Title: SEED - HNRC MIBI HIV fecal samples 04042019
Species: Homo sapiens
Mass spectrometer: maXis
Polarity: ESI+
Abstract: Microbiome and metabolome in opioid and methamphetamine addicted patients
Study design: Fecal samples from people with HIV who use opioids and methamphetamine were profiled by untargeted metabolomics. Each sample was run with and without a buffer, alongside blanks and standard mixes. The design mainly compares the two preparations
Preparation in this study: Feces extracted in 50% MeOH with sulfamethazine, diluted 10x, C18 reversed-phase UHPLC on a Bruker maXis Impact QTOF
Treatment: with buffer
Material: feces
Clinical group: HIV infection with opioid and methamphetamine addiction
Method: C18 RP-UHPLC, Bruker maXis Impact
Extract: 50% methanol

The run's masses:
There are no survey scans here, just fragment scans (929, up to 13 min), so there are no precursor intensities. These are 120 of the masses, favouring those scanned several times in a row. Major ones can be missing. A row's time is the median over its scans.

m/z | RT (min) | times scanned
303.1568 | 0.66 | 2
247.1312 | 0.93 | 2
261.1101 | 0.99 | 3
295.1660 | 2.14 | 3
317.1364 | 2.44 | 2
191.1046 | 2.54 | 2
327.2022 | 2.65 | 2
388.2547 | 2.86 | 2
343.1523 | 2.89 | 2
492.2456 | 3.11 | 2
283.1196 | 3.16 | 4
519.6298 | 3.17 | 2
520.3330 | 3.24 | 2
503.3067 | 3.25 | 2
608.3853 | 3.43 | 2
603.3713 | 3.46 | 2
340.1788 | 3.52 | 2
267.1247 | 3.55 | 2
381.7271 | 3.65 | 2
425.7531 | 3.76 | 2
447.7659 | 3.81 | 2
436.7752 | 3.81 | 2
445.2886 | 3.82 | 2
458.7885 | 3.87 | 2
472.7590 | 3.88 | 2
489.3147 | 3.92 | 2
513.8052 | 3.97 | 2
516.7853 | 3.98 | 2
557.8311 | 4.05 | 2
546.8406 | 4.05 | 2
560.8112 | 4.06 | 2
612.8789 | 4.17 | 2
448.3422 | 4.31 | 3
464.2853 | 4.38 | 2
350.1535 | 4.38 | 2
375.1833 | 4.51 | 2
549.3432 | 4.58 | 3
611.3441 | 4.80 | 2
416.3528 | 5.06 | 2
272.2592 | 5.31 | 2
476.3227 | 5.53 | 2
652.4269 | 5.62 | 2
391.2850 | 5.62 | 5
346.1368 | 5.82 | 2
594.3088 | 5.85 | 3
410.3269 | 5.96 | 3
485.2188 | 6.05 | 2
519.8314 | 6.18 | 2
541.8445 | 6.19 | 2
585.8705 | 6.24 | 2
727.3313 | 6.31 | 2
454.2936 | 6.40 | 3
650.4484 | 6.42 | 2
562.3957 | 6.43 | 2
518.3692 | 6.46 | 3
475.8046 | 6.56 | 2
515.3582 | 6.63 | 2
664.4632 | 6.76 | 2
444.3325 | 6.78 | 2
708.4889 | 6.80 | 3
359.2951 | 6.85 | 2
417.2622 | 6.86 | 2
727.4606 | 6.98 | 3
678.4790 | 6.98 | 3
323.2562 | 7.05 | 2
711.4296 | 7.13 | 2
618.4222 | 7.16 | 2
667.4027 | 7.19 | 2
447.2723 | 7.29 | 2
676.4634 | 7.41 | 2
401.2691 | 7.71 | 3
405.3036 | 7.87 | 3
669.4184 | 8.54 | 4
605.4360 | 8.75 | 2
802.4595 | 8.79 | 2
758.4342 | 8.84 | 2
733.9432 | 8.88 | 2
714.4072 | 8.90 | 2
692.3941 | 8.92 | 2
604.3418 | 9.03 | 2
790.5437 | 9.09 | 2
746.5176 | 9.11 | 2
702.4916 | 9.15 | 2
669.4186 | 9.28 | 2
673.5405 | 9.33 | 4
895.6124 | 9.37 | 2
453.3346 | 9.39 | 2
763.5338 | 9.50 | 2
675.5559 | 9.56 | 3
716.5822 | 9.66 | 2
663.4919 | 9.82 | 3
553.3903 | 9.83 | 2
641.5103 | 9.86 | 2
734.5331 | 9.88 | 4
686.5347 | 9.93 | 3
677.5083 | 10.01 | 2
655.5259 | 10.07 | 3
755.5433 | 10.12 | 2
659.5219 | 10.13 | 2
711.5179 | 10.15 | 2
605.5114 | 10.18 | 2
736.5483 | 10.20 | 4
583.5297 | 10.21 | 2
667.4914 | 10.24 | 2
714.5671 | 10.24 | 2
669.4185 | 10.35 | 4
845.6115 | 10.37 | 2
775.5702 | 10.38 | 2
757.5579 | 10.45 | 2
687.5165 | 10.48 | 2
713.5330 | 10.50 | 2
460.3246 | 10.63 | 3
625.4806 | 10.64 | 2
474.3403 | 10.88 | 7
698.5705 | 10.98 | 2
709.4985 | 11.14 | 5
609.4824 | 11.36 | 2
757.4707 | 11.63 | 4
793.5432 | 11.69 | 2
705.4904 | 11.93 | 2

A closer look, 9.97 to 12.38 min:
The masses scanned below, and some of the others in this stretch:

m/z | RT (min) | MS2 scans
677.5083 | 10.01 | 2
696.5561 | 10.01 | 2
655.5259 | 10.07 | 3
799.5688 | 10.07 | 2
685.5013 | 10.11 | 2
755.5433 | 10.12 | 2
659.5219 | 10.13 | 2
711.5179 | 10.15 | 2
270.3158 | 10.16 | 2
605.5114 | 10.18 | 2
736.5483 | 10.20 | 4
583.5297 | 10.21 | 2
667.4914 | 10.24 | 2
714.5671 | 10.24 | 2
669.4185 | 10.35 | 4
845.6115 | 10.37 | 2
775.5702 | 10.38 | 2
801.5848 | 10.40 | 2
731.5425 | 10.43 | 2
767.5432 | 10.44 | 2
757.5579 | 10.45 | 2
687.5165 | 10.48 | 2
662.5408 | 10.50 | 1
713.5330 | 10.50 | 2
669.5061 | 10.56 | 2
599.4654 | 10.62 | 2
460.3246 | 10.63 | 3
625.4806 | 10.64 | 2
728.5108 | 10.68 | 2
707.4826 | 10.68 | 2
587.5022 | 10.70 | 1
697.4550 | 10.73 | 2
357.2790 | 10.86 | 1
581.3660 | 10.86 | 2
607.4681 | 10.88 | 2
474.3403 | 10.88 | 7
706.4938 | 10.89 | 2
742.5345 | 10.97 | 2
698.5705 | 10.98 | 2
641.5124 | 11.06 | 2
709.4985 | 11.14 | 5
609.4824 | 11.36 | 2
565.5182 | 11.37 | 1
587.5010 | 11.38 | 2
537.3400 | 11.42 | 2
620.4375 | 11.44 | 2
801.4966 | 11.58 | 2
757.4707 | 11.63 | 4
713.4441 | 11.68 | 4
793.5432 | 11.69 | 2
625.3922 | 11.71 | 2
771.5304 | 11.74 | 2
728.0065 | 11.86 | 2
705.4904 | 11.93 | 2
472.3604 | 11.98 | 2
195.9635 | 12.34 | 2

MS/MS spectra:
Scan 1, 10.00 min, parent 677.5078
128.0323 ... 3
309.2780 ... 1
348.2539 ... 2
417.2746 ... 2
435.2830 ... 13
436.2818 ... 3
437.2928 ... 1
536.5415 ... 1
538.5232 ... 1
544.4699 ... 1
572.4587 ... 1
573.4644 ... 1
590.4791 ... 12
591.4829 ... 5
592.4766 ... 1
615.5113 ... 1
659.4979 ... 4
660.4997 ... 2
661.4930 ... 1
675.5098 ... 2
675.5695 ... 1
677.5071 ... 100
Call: C37H70N2NaO7+; most likely C37H70N2O7 as [M+Na]+. No structure assigned. Confidence 0.98.
Chance of each structure for C37H70N2O7 [M+Na]+: CC(C)CCCCCCCCCCCC(=O)OC(CCCCCCCCCCCC(C)C)CC(=O)NCC(=O)NC(CO)C(=O)O, p=0.48 | NAGlySer 15:0/17:0, CCCCCCCCCCCCCCC(=O)OC(CCCCCCCC)CCCCCCCC(=O)NCC(=O)NC(CO)C(=O)O, p=0.07 | CCCC(C)CCCCCCCCCC(CC(=O)NCC(=O)NC(CO)C(=O)O)OC(=O)CCCCCCCCCCCC(C)C, p=0.05 | something else, p=0.40
Peak assignments: 128.0323 C3H7NNaO3+ | 309.2780 C18H38NaO2+ | 417.2746 C22H38N2NaO4+ | 435.2830 C22H40N2NaO5+ | 437.2928 C25H41O6+ | 536.5415 C35H70NO2+ | 538.5232 C34H68NO3+ | 544.4699 C33H63NNaO3+ | 615.5113 C36H68N2NaO4+ | 659.4979 C37H68N2NaO6+ | 677.5071 precursor

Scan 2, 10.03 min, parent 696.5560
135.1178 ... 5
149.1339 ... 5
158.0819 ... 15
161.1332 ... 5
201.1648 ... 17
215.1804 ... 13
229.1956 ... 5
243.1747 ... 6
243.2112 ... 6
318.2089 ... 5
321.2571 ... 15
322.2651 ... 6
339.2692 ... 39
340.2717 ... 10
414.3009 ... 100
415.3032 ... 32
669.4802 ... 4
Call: Tentative composition C44H74NO5+. Confidence 0.81.
Peak assignments: 135.1178 C10H15+ | 149.1339 C11H17+ | 158.0819 C7H12NO3+ | 161.1332 C12H17+ | 201.1648 C15H21+ | 215.1804 C16H23+ | 229.1956 C17H25+ | 243.1747 C17H23O+ | 243.2112 C18H27+ | 318.2089 C19H28NO3+ | 339.2692 C24H35O+ | 414.3009 C26H40NO3+

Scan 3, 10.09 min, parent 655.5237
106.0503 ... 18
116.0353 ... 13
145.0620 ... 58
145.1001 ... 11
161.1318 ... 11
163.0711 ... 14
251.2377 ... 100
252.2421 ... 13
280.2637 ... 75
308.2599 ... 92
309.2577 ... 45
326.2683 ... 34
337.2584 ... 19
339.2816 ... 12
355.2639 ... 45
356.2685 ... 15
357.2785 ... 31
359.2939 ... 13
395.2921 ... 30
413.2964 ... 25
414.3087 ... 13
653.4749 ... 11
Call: Elutes with scan 1, and together they fit one molecule, C37H70N2O7, as [M+Na]+ there and [M+H]+ here. The ion is then C37H71N2O7+.
Peak assignments: 106.0503 C3H8NO3+ | 116.0353 C4H6NO3+ | 145.0620 C5H9N2O3+ | 251.2377 C17H31O+ | 280.2637 C18H34NO+ | 308.2599 C19H34NO2+ | 309.2577 C23H33+ | 337.2584 C17H37O6+ | 339.2816 C23H35N2+ | 355.2639 C24H35O2+ | 357.2785 C19H37N2O4+ | 359.2939 C19H39N2O4+ | 395.2921 C22H39N2O4+

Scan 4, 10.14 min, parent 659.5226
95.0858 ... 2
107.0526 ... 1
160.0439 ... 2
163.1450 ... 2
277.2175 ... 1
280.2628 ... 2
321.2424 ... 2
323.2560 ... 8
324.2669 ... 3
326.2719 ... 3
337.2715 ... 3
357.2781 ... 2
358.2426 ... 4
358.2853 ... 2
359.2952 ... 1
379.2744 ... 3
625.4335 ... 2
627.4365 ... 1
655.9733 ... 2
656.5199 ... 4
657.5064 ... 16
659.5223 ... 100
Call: Low-mass fragments fit 163.1450 C7H19N2O2+, 95.0858 C7H11+. No confident formula. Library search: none.

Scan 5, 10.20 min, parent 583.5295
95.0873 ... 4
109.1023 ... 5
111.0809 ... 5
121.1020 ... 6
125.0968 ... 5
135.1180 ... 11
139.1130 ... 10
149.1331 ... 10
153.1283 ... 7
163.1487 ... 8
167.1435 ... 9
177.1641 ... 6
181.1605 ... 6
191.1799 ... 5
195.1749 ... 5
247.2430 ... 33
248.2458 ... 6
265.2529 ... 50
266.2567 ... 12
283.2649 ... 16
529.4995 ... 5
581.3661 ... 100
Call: The ion is C36H71O5+.

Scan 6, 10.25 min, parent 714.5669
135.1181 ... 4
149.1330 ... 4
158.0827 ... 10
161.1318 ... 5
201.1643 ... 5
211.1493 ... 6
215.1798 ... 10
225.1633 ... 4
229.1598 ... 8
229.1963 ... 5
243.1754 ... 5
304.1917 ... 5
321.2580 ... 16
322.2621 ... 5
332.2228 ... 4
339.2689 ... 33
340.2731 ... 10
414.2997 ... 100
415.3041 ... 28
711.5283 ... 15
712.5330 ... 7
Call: The ion is C44H76NO6+. Confidence 0.94.
Peak assignments: 135.1181 C10H15+ | 149.1330 C11H17+ | 158.0827 C7H12NO3+ | 201.1643 C15H21+ | 211.1493 C16H19+ | 215.1798 C16H23+ | 229.1598 C16H21O+ | 229.1963 C17H25+ | 243.1754 C17H23O+ | 304.1917 C18H26NO3+ | 321.2580 C24H33+ | 332.2228 C20H30NO3+ | 339.2689 C24H35O+

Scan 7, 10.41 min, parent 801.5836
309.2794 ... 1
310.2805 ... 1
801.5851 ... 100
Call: Tentative composition C46H82NaO9+. Another ion of the same compound would help confirm this.

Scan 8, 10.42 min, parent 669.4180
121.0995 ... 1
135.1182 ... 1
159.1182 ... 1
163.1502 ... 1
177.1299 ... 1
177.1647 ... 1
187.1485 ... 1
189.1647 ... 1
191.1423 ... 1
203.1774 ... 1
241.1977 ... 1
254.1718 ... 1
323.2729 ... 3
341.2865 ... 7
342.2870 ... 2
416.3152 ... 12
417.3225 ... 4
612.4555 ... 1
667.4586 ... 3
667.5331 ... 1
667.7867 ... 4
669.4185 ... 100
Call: C34H62NaO11+; most likely C34H62O11 as [M+Na]+. No structure assigned. Another ion of the same compound would help confirm this. Confidence 0.76.
Peak assignments: 135.1182 C10H15+ | 159.1182 C12H15+ | 177.1647 C13H21+ | 187.1485 C14H19+ | 189.1647 C14H21+ | 191.1423 C11H20NaO+ | 241.1977 C18H25+ | 341.2865 C24H37O+ | 417.3225 C23H45O6+ | 669.4185 precursor

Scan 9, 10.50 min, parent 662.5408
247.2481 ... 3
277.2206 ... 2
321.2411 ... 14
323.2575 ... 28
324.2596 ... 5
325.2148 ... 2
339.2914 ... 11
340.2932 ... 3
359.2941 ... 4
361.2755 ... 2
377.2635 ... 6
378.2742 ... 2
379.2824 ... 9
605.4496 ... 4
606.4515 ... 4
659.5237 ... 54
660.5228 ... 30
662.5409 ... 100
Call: Likely inorganic or metal-containing ion. Confidence 0.80.

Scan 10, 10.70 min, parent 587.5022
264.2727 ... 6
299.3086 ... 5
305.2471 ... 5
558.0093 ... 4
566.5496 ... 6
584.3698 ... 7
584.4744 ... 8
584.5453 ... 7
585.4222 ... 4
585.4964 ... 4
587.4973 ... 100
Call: Likely inorganic or metal-containing ion. A better scan would help confirm this. Confidence 0.78.

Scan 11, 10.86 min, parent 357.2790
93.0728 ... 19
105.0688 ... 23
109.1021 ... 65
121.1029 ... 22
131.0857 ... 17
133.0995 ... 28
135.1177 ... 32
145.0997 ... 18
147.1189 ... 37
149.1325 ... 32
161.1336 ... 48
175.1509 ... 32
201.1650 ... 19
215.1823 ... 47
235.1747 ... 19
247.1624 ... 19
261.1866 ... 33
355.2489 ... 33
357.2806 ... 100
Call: The ion is C24H37O2+.

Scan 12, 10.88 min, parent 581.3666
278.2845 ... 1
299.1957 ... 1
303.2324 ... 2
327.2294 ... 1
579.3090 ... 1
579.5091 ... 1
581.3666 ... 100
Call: Tentative composition C30H54NaO9+. Another ion of the same compound would help confirm this.

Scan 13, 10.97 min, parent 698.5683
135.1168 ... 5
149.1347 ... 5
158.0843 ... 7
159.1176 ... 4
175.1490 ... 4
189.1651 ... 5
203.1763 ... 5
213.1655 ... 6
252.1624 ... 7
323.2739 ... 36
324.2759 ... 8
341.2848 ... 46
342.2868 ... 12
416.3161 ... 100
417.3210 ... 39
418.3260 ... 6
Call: [M+H]+ of C44H75NO5; a weak lead is CCCCCCCCC=CCCCCCCCC(=O)OC1CCC2(C)C(CCC3C2CCC2(C)C(C(C)CCC(=O)NCC(=O)O)CCC32)C1 or something close to it. Confidence 0.64.
Peak assignments: 135.1168 C10H15+ | 159.1176 C12H15+ | 175.1490 C13H19+ | 189.1651 C14H21+ | 213.1655 C16H21+ | 323.2739 C24H35+ | 341.2848 C24H37O+ | 416.3161 C26H42NO3+

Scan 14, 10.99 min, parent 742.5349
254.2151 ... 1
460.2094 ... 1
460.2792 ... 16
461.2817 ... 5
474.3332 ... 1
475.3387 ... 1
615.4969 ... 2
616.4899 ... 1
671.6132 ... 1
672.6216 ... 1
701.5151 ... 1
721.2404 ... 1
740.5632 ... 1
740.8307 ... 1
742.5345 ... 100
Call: Appears at about the same time as scan 13, and together they fit one molecule, C44H75NO5, as [M+H]+ there and [M+2Na-H]+ here. Going by this scan only: Tentative composition C39H78NNaO8P+. A better scan would help confirm this.

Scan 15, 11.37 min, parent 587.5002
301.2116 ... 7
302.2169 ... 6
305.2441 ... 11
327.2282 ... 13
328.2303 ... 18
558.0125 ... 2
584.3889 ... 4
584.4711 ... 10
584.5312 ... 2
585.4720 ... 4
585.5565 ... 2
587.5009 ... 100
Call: Tentative composition C36H68NaO4+.

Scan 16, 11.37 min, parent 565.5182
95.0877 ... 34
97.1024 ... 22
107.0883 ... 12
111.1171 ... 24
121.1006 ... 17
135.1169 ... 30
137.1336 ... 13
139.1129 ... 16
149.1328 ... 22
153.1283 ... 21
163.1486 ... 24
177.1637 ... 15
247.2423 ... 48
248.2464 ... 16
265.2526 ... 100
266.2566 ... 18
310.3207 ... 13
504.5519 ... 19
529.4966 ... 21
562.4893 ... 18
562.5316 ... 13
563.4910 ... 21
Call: The ion is C36H69O4+. Confidence 1.00. Class: Fatty Acyls.
Peak assignments: 97.1024 C7H13+ | 111.1171 C8H15+ | 135.1169 C10H15+ | 137.1336 C10H17+ | 139.1129 C9H15O+ | 149.1328 C11H17+ | 153.1283 C10H17O+ | 163.1486 C12H19+ | 177.1637 C13H21+ | 247.2423 C18H31+ | 265.2526 C18H33O+

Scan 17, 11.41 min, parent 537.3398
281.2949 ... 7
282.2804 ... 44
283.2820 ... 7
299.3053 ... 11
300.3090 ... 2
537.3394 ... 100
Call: Tentative composition C28H50NaO8+. Another ion of the same compound would help confirm this.

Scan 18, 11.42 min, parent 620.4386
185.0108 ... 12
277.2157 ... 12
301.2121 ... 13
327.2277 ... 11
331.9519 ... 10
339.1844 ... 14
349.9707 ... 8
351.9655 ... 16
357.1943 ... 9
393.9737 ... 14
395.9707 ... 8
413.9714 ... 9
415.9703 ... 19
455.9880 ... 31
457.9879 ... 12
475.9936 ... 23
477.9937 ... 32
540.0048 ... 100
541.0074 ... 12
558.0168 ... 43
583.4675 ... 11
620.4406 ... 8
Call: The ion is C32H62NO10+. A better scan would help confirm this. Some main peaks are unassigned, so the spectrum may be mixed.

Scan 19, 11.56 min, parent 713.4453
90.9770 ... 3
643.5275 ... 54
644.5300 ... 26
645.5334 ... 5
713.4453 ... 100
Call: Tentative composition C36H66NaO12+. Another ion of the same compound would help confirm this.

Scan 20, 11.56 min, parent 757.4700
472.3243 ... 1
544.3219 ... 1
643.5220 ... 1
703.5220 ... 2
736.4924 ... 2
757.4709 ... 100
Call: The ion is C38H70NaO13+. Another ion of the same compound would help confirm this.

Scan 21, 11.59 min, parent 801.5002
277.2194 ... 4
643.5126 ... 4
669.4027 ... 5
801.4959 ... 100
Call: C40H74NaO14+; most likely C40H74O14 as [M+Na]+. No structure assigned. Another ion of the same compound would help confirm this. Confidence 0.80.
Peak assignments: 277.2194 C18H29O2+ | 801.4959 precursor

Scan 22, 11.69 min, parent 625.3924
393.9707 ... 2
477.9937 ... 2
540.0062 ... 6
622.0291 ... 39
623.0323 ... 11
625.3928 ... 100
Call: Tentative composition C32H58NaO10+. Another ion of the same compound would help confirm this.

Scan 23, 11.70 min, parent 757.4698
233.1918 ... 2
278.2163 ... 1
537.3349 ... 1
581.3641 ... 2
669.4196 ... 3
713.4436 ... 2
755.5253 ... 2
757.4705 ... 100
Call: Tentative composition C38H70NaO13+. Another ion of the same compound would help confirm this.

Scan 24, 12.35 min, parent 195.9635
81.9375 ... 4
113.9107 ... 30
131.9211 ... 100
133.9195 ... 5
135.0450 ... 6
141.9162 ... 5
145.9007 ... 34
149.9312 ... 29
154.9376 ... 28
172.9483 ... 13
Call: Likely inorganic or metal-containing ion. Confidence 0.80.

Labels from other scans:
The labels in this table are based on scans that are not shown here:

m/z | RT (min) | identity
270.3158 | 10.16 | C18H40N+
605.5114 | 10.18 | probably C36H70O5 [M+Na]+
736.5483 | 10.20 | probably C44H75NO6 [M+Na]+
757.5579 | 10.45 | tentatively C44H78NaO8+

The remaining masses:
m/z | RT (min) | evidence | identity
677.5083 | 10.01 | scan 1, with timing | probably [M+Na]+ of the molecule that gives 655.5259 (C37H70N2O7)
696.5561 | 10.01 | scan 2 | tentatively C44H74NO5+
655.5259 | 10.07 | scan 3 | probably C37H70N2O7 [M+H]+
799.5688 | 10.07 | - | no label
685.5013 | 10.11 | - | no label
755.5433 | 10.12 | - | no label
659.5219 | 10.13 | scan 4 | no label
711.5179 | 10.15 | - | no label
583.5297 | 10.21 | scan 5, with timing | probably [M+H]+ of the molecule that gives 605.5114 (C36H70O5)
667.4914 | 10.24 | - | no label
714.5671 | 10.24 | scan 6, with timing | probably [M+H]+ of the molecule that gives 736.5483 (C44H75NO6)
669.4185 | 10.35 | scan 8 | probably C34H62O11 [M+Na]+
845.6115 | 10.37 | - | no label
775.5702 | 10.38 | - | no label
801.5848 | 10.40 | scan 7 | tentatively C46H82NaO9+
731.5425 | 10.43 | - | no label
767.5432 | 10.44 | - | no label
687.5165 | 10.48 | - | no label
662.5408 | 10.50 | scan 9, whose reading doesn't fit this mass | no label
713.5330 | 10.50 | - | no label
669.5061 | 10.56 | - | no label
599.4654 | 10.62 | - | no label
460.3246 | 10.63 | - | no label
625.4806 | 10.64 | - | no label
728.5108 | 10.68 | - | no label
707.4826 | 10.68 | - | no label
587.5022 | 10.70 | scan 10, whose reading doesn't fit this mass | no label
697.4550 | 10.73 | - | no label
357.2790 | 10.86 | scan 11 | probably C24H37O2+
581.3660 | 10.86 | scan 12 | tentatively C30H54NaO9+
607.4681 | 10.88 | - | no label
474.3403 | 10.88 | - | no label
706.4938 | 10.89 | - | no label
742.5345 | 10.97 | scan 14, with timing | tentatively C39H78NNaO8P+, though it may just be [M+2Na-H]+ of the molecule that gives 698.5705 (C44H75NO5)
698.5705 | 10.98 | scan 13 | tentatively CCCCCCCCC=CCCCCCCCC(=O)OC1CCC2(C)C(CCC3C2CCC2(C)C(C(C)CCC(=O)NCC(=O)O)CCC32)C1 or an isomer, C44H75NO5 [M+H]+
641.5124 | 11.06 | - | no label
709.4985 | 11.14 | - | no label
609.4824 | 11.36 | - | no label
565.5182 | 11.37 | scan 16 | C36H69O4+
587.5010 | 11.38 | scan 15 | tentatively C36H68NaO4+
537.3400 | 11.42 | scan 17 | tentatively C28H50NaO8+
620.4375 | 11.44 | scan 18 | probably C32H62NO10+ (the spectrum may be mixed)
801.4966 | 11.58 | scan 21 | probably C40H74O14 [M+Na]+
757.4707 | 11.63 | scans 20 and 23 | probably C38H70NaO13+
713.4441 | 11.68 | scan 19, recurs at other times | tentatively C36H66NaO12+ (perhaps background, or a peak's tail)
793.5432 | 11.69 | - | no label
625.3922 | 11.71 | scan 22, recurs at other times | tentatively C32H58NaO10+ (perhaps background, or a peak's tail)
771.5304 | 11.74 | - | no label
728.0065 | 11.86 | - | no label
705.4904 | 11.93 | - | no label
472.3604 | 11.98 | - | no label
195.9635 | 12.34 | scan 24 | probably an inorganic or metal-containing ion

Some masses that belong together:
- At 10.07 min, 2 masses probably come from one molecule, C37H70N2O7: 655.5259 [M+H]+ and 677.5083 [M+Na]+.
- At 10.18 min, 2 masses probably come from one molecule, C36H70O5: 605.5114 [M+Na]+ and 583.5297 [M+H]+.
- At 10.20 min, 2 masses probably come from one molecule, C44H75NO6: 736.5483 [M+Na]+ and 714.5671 [M+H]+.